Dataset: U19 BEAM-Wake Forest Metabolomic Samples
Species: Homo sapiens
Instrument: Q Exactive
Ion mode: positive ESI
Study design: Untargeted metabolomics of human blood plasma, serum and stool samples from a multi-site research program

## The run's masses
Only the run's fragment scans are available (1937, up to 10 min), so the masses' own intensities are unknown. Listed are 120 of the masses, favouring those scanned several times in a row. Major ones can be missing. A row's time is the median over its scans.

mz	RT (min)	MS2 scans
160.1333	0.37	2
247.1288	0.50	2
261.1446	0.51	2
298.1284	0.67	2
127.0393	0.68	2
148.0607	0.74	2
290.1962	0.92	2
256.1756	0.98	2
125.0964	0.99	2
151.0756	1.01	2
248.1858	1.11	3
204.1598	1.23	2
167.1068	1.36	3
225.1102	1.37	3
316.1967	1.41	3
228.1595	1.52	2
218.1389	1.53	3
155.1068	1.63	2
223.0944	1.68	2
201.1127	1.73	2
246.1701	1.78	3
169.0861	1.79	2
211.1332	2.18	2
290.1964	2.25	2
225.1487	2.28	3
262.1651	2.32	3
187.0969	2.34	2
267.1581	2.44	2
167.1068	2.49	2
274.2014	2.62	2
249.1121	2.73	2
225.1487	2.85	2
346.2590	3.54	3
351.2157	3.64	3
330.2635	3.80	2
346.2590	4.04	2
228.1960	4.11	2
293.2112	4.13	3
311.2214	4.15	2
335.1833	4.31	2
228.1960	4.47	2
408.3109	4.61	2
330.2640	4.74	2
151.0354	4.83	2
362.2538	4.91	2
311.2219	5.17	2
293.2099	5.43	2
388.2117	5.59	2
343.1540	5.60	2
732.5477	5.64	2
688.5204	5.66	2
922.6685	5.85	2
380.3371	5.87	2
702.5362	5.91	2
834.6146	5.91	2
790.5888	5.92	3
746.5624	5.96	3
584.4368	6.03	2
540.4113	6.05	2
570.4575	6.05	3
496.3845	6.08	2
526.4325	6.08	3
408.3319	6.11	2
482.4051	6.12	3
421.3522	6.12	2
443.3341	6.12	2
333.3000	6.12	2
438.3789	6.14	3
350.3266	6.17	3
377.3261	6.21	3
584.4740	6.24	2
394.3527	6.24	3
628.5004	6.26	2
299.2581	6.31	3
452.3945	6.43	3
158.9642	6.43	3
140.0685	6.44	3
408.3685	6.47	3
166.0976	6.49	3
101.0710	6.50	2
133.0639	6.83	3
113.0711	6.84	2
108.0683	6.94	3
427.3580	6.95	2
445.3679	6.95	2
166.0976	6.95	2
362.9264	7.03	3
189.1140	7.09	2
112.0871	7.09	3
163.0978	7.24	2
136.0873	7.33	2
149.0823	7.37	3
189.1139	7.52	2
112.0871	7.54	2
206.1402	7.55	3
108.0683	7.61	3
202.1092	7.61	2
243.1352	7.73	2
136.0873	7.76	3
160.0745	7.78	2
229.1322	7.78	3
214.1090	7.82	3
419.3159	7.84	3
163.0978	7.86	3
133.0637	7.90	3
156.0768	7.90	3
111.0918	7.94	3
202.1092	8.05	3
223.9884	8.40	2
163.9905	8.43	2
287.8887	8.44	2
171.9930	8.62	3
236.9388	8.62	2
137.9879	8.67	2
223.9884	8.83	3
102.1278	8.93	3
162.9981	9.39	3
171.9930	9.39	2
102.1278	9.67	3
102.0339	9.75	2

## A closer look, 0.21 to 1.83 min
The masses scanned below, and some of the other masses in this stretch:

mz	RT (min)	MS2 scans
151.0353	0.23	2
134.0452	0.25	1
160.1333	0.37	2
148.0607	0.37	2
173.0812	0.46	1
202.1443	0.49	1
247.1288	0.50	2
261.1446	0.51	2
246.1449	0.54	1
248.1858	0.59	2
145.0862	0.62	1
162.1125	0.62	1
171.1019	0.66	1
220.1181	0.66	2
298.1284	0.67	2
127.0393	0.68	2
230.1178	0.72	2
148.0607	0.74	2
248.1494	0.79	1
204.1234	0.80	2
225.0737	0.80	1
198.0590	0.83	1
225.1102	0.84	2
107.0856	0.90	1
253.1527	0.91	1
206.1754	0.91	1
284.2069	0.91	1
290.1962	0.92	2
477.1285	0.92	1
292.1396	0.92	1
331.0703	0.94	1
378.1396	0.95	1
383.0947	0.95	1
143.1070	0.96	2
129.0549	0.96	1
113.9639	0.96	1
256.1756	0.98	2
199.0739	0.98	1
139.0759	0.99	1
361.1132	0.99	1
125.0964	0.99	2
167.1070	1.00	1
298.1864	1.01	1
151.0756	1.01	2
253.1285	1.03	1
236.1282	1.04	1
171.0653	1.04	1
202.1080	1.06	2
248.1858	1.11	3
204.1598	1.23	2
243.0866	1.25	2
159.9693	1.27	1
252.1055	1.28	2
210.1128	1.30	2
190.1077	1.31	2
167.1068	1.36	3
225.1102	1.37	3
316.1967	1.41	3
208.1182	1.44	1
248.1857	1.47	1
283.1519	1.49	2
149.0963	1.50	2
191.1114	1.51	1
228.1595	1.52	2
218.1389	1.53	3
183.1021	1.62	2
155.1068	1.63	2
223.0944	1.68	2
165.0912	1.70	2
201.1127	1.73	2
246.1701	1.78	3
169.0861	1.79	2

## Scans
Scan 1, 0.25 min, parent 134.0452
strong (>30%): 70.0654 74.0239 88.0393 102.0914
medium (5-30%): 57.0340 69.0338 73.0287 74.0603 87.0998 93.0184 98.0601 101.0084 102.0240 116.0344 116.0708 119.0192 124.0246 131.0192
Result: [M+H]+ of C4H7NO4; a weak lead is Aspartic acid, NC(CC(=O)O)C(=O)O or something close to it.
Structure candidates for C4H7NO4 [M+H]+, most likely first:
Aspartic acid, NC(CC(=O)O)C(=O)O 0.33
other 0.67
Assigned peaks:
116.0344 C4H6NO3+ (loss of H2O)
93.0184 C2H5O4+ (loss of C2H3N)
88.0393 C3H6NO2+ (loss of CH2O2)
74.0239 C2H4NO2+ (loss of C2H4O2)
73.0287 C3H5O2+ (loss of CH3NO2)
57.0340 C3H5O+ (loss of CH3NO3)

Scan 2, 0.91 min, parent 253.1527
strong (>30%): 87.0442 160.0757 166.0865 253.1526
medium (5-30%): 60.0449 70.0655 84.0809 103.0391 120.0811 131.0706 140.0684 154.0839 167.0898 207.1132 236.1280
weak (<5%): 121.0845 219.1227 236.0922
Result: Ion C11H22N2NaO3+, likely [M+Na]+ of C11H22N2O3; structure open.
Assigned peaks:
253.1526 C11H22N2NaO3+ (precursor)
166.0865 C9H12NO2+
154.0839 C6H13NNaO2+ (loss of C5H9NO)
140.0684 C5H11NNaO2+
131.0706 C6H11O3+
120.0811 C8H10N+
103.0391 C4H7O3+
87.0442 C4H7O2+
84.0809 C5H10N+
70.0655 C4H8N+
60.0449 C2H6NO+

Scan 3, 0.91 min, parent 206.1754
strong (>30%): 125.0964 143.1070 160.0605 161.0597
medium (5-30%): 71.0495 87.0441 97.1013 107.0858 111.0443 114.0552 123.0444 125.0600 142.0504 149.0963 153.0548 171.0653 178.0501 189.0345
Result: Ion C10H24NO3+, likely [M+NH4]+ of C10H20O3; structure open.

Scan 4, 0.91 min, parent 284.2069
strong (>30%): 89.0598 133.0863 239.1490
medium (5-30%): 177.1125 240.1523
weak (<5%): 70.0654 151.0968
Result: Tentatively 3,6,9,12,15-Pentaoxaheptadecan-1-ol, CCOCCOCCOCCOCCOCCO (C12H26O6, [M+NH4]+).
Structure candidates for C12H26O6 [M+NH4]+, most likely first:
3,6,9,12,15-Pentaoxaheptadecan-1-ol, CCOCCOCCOCCOCCOCCO 0.54
other 0.46
Assigned peaks:
239.1490 C10H23O6+ (loss of C2H7N)
151.0968 C6H15O4+
133.0863 C6H13O3+
89.0598 C4H9O2+

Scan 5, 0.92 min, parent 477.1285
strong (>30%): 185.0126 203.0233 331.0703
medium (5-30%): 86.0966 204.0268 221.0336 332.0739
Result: Likely metal adduct ion.

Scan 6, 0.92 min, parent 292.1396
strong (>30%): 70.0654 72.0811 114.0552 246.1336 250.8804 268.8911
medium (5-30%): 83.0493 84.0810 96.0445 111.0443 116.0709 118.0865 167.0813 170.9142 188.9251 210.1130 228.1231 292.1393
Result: Tentative composition C12H22NO7+.
Assigned peaks:
292.1393 C12H22NO7+ (precursor)
246.1336 C11H20NO5+ (loss of CH2O2)
228.1231 C11H18NO4+ (loss of CH2O2 + H2O)
210.1130 C11H16NO3+
118.0865 C5H12NO2+
116.0709 C5H10NO2+
114.0552 C5H8NO2+
111.0443 C6H7O2+
96.0445 C5H6NO+
84.0810 C5H10N+
83.0493 C5H7O+
72.0811 C4H10N+
70.0654 C4H8N+

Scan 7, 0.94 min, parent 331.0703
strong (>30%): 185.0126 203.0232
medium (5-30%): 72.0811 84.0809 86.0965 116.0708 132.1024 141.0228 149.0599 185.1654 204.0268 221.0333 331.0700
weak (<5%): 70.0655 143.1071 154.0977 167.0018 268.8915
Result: Losses from the precursor: C6H10O4 to 185.0126. Fragments with one fitting formula: 116.0708 C5H10NO2+, 86.0965 C5H12N+, 84.0809 C5H10N+, 72.0811 C4H10N+. Often a marker: 86.0965 (leucine or isoleucine immonium); isomers are possible. No formula scored well. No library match.

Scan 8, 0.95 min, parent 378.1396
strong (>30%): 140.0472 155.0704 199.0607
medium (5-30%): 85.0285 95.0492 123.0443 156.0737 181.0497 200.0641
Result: Glucosyringic acid, COc1cc(C(=O)O)cc(OC)c1OC1OC(CO)C(O)C(O)C1O or a close isomer (C15H20O10, [M+NH4]+).
Structure candidates for C15H20O10 [M+NH4]+, most likely first:
Glucosyringic acid, COc1cc(C(=O)O)cc(OC)c1OC1OC(CO)C(O)C(O)C1O 0.40
Benzoic acid + 1O, 2MeO, O-Hex, COc1cc(C(=O)OC2OC(CO)C(O)C(O)C2O)cc(OC)c1O 0.12
other 0.48
Assigned peaks:
199.0607 C9H11O5+
181.0497 C9H9O4+
155.0704 C8H11O3+
140.0472 C7H8O3+•
123.0443 C7H7O2+
95.0492 C6H7O+
85.0285 C4H5O2+

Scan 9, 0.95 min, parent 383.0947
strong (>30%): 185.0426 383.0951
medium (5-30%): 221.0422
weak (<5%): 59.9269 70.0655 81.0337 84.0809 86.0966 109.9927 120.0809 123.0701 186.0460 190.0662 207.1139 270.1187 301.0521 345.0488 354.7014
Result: Appears at about the same time as scan 8, and the two masses fit one molecule, C15H20O10, as [M+NH4]+ there and [M+Na]+ here. So this ion is probably C15H20NaO10+.
Structure candidates for C15H20O10 [M+Na]+, most likely first:
Benzoic acid + 1O, 2MeO, O-Hex, COc1cc(C(=O)OC2OC(CO)C(O)C(O)C2O)cc(OC)c1O 0.09
COc1cc(C(=O)OC2OC(CO)C(O)C(O)C2O)cc(O)c1OC 0.06
Glucosyringic acid, COc1cc(C(=O)O)cc(OC)c1OC1OC(CO)C(O)C(O)C1O 0.05
other 0.80
Assigned peaks:
383.0951 C15H20NaO10+ (precursor)
221.0422 C9H10NaO5+
185.0426 C6H10NaO5+
81.0337 C5H5O+

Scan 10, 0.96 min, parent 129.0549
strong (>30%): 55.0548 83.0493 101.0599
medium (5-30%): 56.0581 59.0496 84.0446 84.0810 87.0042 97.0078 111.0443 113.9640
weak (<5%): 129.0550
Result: Ion C6H9O3+, likely [M+H]+ of C6H8O3; structure open.
Structure candidates for C6H8O3 [M+H]+, most likely first:
Oxepane-2,7-dione, O=C1CCCCC(=O)O1 0.14
other 0.86
Assigned peaks:
129.0550 C6H9O3+ (precursor)
111.0443 C6H7O2+ (loss of H2O)
101.0599 C5H9O2+ (loss of CO)
83.0493 C5H7O+ (loss of CH2O2)
59.0496 C3H7O+ (loss of C3H2O2)
55.0548 C4H7+ (loss of C2H2O3)

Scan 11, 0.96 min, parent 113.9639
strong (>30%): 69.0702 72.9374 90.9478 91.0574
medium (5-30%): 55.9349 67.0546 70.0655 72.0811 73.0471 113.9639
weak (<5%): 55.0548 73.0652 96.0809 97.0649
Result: Likely iron adduct ion: FeC2H4NO+.

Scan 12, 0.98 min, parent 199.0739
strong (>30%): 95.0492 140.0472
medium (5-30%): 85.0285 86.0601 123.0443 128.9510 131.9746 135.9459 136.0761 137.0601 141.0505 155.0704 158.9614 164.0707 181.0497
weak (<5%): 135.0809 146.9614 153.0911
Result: Fragments with one fitting formula: 137.0601 C8H9O2+, 136.0761 C8H10NO+, 123.0443 C7H7O2+, 95.0492 C6H7O+, 85.0285 C4H5O2+. No formula scored well. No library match.

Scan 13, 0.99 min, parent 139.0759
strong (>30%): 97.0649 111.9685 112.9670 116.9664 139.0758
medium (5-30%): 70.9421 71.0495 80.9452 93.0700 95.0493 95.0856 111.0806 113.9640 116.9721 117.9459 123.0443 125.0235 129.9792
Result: Tentative composition C8H11O2+. A better scan would help confirm this. Some main peaks are unassigned, so the spectrum may be mixed.

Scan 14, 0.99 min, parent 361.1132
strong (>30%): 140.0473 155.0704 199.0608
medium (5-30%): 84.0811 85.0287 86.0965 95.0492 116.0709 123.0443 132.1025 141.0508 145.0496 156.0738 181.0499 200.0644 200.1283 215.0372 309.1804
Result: Appears at about the same time as scan 8, and together they fit one molecule, C15H20O10, as [M+NH4]+ there and [M+H]+ here. That would make the ion C15H21O10+.
Structure candidates for C15H20O10 [M+H]+, most likely first:
Benzoic acid + 1O, 2MeO, O-Hex, COc1cc(C(=O)OC2OC(CO)C(O)C(O)C2O)cc(OC)c1O 0.16
Glucosyringic acid, COc1cc(C(=O)O)cc(OC)c1OC1OC(CO)C(O)C(O)C1O 0.07
COc1cc(C(=O)OC2OC(CO)C(O)C(O)C2O)cc(O)c1OC 0.04
other 0.73
Assigned peaks:
199.0608 C9H11O5+
181.0499 C9H9O4+
155.0704 C8H11O3+
145.0496 C6H9O4+
140.0473 C7H8O3+•
123.0443 C7H7O2+
95.0492 C6H7O+
85.0287 C4H5O2+

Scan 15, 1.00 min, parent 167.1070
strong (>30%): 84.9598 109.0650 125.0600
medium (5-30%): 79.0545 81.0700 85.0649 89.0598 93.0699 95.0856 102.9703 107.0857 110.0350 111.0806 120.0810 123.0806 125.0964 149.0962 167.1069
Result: Losses from the precursor: H2O to 149.0962, C2H2O to 125.0964, C3H6 to 125.0600, C2H4O2 to 107.0857. Fragments with one fitting formula: 149.0962 C10H13O+, 125.0964 C8H13O+, 125.0600 C7H9O2+, 123.0806 C8H11O+, 120.0810 C8H10N+, 111.0806 C7H11O+, 110.0350 C4H4N3O+, 109.0650 C7H9O+, 107.0857 C8H11+, 95.0856 C7H11+, 93.0699 C7H9+, 89.0598 C4H9O2+, 85.0649 C5H9O+, 81.0700 C6H9+, 79.0545 C6H7+. No formula scored well. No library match.

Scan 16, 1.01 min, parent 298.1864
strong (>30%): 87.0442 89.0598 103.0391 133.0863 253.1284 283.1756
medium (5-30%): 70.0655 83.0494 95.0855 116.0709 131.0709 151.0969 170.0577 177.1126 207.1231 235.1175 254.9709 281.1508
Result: Tentative composition C12H28NO7+.
Assigned peaks:
253.1284 C10H21O7+ (loss of C2H7N)
235.1175 C10H19O6+
207.1231 C9H19O5+ (loss of C3H9NO2)
177.1126 C8H17O4+
151.0969 C6H15O4+
133.0863 C6H13O3+
131.0709 C6H11O3+
103.0391 C4H7O3+
95.0855 C7H11+
89.0598 C4H9O2+
87.0442 C4H7O2+
83.0494 C5H7O+

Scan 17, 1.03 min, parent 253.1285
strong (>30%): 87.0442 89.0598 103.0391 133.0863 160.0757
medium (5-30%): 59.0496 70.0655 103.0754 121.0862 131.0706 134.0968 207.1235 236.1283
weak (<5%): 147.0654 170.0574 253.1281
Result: Ion C10H21O7+, likely [M+H]+ of C10H20O7; structure open.
Assigned peaks:
253.1281 C10H21O7+ (precursor)
207.1235 C9H19O5+ (loss of CH2O2)
147.0654 C6H11O4+
133.0863 C6H13O3+
131.0706 C6H11O3+
121.0862 C5H13O3+
103.0754 C5H11O2+
103.0391 C4H7O3+
89.0598 C4H9O2+
87.0442 C4H7O2+
59.0496 C3H7O+

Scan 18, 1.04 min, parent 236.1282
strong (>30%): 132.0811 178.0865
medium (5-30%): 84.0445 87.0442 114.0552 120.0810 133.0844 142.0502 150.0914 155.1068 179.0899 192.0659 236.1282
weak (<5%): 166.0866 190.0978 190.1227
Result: Tentatively 2-(3-oxobutylamino)-3-phenylpropanoic acid, CC(=O)CCNC(Cc1ccccc1)C(=O)O (C13H17NO3, [M+H]+).
Structure candidates for C13H17NO3 [M+H]+, most likely first:
2-(3-oxobutylamino)-3-phenylpropanoic acid, CC(=O)CCNC(Cc1ccccc1)C(=O)O 0.55
other 0.45
Assigned peaks:
236.1282 C13H18NO3+ (precursor)
192.0659 C10H10NO3+ (loss of C3H8)
190.1227 C12H16NO+ (loss of CH2O2)
178.0865 C10H12NO2+ (loss of C3H6O)
166.0866 C9H12NO2+ (loss of C4H6O)
155.1068 C9H15O2+ (loss of C4H3NO)
150.0914 C9H12NO+ (loss of C4H6O2)
142.0502 C6H8NO3+ (loss of C7H10)
132.0811 C9H10N+
120.0810 C8H10N+
114.0552 C5H8NO2+
87.0442 C4H7O2+
84.0445 C4H6NO+

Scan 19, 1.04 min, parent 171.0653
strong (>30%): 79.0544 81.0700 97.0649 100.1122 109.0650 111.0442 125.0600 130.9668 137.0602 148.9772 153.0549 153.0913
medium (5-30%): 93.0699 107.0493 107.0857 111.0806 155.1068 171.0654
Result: Losses from the precursor: H2O to 153.0549, CH2O2 to 125.0600, C2H4O2 to 111.0442, C2H2O3 to 97.0649. Fragments with one fitting formula: 153.0549 C8H9O3+, 137.0602 C8H9O2+, 125.0600 C7H9O2+, 111.0806 C7H11O+, 111.0442 C6H7O2+, 109.0650 C7H9O+, 107.0493 C7H7O+, 97.0649 C6H9O+, 93.0699 C7H9+, 81.0700 C6H9+, 79.0544 C6H7+. No formula scored well. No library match.

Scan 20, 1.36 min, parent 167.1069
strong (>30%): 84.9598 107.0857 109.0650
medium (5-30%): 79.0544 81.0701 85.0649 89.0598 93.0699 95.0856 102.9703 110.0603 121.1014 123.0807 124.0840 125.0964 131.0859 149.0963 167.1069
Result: Ion C10H15O2+, likely [M+H]+ of C10H14O2; structure open.
Assigned peaks:
167.1069 C10H15O2+ (precursor)
149.0963 C10H13O+ (loss of H2O)
131.0859 C10H11+ (loss of 2 H2O)
125.0964 C8H13O+ (loss of C2H2O)
123.0807 C8H11O+ (loss of C2H4O)
121.1014 C9H13+ (loss of CH2O2)
109.0650 C7H9O+ (loss of C3H6O)
107.0857 C8H11+ (loss of C2H4O2)
95.0856 C7H11+ (loss of C3H4O2)
93.0699 C7H9+ (loss of C3H6O2)
85.0649 C5H9O+ (loss of C5H6O)
81.0701 C6H9+ (loss of C4H6O2)
79.0544 C6H7+ (loss of C4H8O2)

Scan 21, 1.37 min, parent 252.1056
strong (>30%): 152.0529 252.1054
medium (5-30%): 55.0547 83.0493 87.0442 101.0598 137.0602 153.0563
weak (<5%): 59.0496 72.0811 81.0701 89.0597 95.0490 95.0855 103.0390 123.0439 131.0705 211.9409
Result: Tentative composition C13H18NO2S+.
Assigned peaks:
252.1054 C13H18NO2S+ (precursor)
152.0529 C8H10NS+
137.0602 C8H9O2+
123.0439 C7H7O2+
101.0598 C5H9O2+
95.0855 C7H11+
95.0490 C6H7O+
87.0442 C4H7O2+
83.0493 C5H7O+
81.0701 C6H9+
72.0811 C4H10N+
59.0496 C3H7O+
55.0547 C4H7+

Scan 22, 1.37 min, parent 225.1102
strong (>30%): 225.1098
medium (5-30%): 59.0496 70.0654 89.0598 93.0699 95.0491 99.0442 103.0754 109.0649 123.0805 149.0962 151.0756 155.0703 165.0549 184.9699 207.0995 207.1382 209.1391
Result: Losses from the precursor: H2O to 207.0995. Fragments with one fitting formula: 155.0703 C8H11O3+, 151.0756 C9H11O2+, 149.0962 C10H13O+, 123.0805 C8H11O+, 109.0649 C7H9O+, 103.0754 C5H11O2+, 99.0442 C5H7O2+, 95.0491 C6H7O+, 93.0699 C7H9+, 89.0598 C4H9O2+, 70.0654 C4H8N+, 59.0496 C3H7O+. Often a marker: 89.0598 (polyethylene glycol unit), 70.0654 (proline immonium); isomers are possible. No formula scored well. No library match.

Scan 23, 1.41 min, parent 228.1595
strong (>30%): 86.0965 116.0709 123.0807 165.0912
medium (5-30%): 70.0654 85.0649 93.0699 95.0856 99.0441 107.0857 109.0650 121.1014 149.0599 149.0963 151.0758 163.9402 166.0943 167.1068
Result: Composition C12H22NO3+; not identified further.
Assigned peaks:
167.1068 C10H15O2+ (loss of C2H7NO)
165.0912 C10H13O2+
151.0758 C9H11O2+
149.0963 C10H13O+
123.0807 C8H11O+
121.1014 C9H13+
109.0650 C7H9O+
107.0857 C8H11+
99.0441 C5H7O2+
95.0856 C7H11+
93.0699 C7H9+
85.0649 C5H9O+

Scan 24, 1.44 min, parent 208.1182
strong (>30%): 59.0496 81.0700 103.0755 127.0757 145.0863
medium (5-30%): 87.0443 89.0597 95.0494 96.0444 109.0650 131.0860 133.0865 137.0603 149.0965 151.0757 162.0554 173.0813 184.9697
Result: Composition C8H18NO5+; not identified further.
Assigned peaks:
173.0813 C8H13O4+ (loss of H2O + NH3)
145.0863 C7H13O3+ (loss of CH5NO2)
137.0603 C8H9O2+
133.0865 C6H13O3+ (loss of C2H5NO2)
127.0757 C7H11O2+
109.0650 C7H9O+
103.0755 C5H11O2+
95.0494 C6H7O+
89.0597 C4H9O2+
87.0443 C4H7O2+
81.0700 C6H9+
59.0496 C3H7O+

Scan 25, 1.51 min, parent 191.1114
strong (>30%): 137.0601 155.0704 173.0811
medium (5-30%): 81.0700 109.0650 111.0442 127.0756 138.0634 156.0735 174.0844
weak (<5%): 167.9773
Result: Ion C8H16NO4+, likely [M+NH4]+ of C8H12O4; structure open. The selected precursor is its M+1 isotope peak.

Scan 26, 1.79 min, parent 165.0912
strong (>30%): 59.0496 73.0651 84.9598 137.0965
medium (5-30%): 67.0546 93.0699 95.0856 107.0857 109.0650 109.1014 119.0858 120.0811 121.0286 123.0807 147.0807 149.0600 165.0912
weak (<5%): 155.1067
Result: Composition C10H13O2+; not identified further. Possibly formed in the source.
Assigned peaks:
165.0912 C10H13O2+ (precursor)
149.0600 C9H9O2+ (loss of CH4)
147.0807 C10H11O+ (loss of H2O)
137.0965 C9H13O+ (loss of CO)
123.0807 C8H11O+ (loss of C2H2O)
121.0286 C7H5O2+ (loss of C3H8)
119.0858 C9H11+ (loss of CH2O2)
109.1014 C8H13+ (loss of C2O2)
109.0650 C7H9O+ (loss of C3H4O)
107.0857 C8H11+ (loss of C2H2O2)
95.0856 C7H11+ (loss of C3H2O2)
93.0699 C7H9+ (loss of C3H4O2)
73.0651 C4H9O+ (loss of C6H4O)
67.0546 C5H7+ (loss of C5H6O2)
59.0496 C3H7O+

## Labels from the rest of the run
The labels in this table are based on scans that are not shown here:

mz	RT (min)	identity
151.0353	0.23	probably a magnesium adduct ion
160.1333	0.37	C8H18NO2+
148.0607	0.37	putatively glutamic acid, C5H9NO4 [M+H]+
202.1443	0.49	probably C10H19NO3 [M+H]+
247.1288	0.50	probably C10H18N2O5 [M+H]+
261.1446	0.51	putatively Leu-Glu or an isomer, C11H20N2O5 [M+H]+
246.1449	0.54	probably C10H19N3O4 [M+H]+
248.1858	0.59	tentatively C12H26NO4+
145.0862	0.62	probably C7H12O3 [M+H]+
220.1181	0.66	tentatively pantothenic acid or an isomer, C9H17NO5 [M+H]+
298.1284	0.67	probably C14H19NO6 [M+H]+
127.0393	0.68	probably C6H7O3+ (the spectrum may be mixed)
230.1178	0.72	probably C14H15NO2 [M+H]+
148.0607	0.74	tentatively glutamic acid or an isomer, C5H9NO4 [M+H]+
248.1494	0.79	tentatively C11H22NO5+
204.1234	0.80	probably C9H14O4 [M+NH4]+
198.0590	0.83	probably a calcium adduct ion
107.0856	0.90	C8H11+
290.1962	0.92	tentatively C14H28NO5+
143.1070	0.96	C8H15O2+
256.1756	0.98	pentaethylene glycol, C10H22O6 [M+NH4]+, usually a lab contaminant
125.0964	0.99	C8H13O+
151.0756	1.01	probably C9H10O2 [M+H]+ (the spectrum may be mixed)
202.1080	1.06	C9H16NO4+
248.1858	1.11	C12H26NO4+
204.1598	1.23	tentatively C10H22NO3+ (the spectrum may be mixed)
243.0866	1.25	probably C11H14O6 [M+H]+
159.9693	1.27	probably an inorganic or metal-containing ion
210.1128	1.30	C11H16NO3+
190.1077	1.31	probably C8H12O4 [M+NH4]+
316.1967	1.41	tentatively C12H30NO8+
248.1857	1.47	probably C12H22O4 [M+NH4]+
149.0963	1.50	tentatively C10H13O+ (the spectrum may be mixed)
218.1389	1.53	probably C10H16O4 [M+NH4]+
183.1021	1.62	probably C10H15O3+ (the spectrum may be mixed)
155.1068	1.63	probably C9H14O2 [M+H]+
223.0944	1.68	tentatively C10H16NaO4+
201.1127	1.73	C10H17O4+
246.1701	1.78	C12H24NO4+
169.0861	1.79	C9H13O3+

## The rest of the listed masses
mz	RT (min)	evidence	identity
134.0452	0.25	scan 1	tentatively Aspartic acid or an isomer, C4H7NO4 [M+H]+
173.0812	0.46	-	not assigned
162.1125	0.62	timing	probably [M+NH4]+ of the molecule that gives 145.0862 (C7H12O3)
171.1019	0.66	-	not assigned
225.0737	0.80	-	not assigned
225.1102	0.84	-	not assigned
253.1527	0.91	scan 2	probably C11H22N2O3 [M+Na]+
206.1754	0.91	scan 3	probably C10H20O3 [M+NH4]+
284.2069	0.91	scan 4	tentatively 3,6,9,12,15-Pentaoxaheptadecan-1-ol, C12H26O6 [M+NH4]+, usually a lab contaminant
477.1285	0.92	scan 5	probably a metal adduct ion
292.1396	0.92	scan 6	tentatively C12H22NO7+
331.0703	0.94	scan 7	not assigned
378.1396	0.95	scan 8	Glucosyringic acid or an isomer, C15H20O10 [M+NH4]+
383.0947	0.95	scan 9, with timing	probably [M+Na]+ of the molecule that gives 378.1396 (Glucosyringic acid or an isomer)
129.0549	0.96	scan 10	probably C6H8O3 [M+H]+
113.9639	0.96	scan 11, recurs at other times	probably an iron adduct ion (perhaps background, or a peak's tail)
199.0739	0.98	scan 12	not assigned
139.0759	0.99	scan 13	tentatively C8H11O2+ (the spectrum may be mixed)
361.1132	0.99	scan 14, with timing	probably [M+H]+ of the molecule that gives 378.1396 (Glucosyringic acid or an isomer)
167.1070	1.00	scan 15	not assigned
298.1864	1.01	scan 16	tentatively C12H28NO7+
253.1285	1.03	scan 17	probably C10H20O7 [M+H]+
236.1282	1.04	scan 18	tentatively 2-(3-oxobutylamino)-3-phenylpropanoic acid, C13H17NO3 [M+H]+
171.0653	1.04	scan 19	not assigned
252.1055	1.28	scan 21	tentatively C13H18NO2S+
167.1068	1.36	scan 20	probably C10H14O2 [M+H]+
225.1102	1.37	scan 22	not assigned
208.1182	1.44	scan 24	C8H18NO5+
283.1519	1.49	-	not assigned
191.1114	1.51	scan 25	perhaps an isotope peak of C8H16NO4+
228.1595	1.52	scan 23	C12H22NO3+
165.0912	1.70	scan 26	C10H13O2+

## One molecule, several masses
- At 0.62 min, 2 masses probably come from one molecule, C7H12O3: 145.0862 [M+H]+ and 162.1125 [M+NH4]+.
- At 0.95 min, 3 masses probably come from one molecule, Glucosyringic acid or an isomer (C15H20O10): 378.1396 [M+NH4]+, 361.1132 [M+H]+ and 383.0947 [M+Na]+.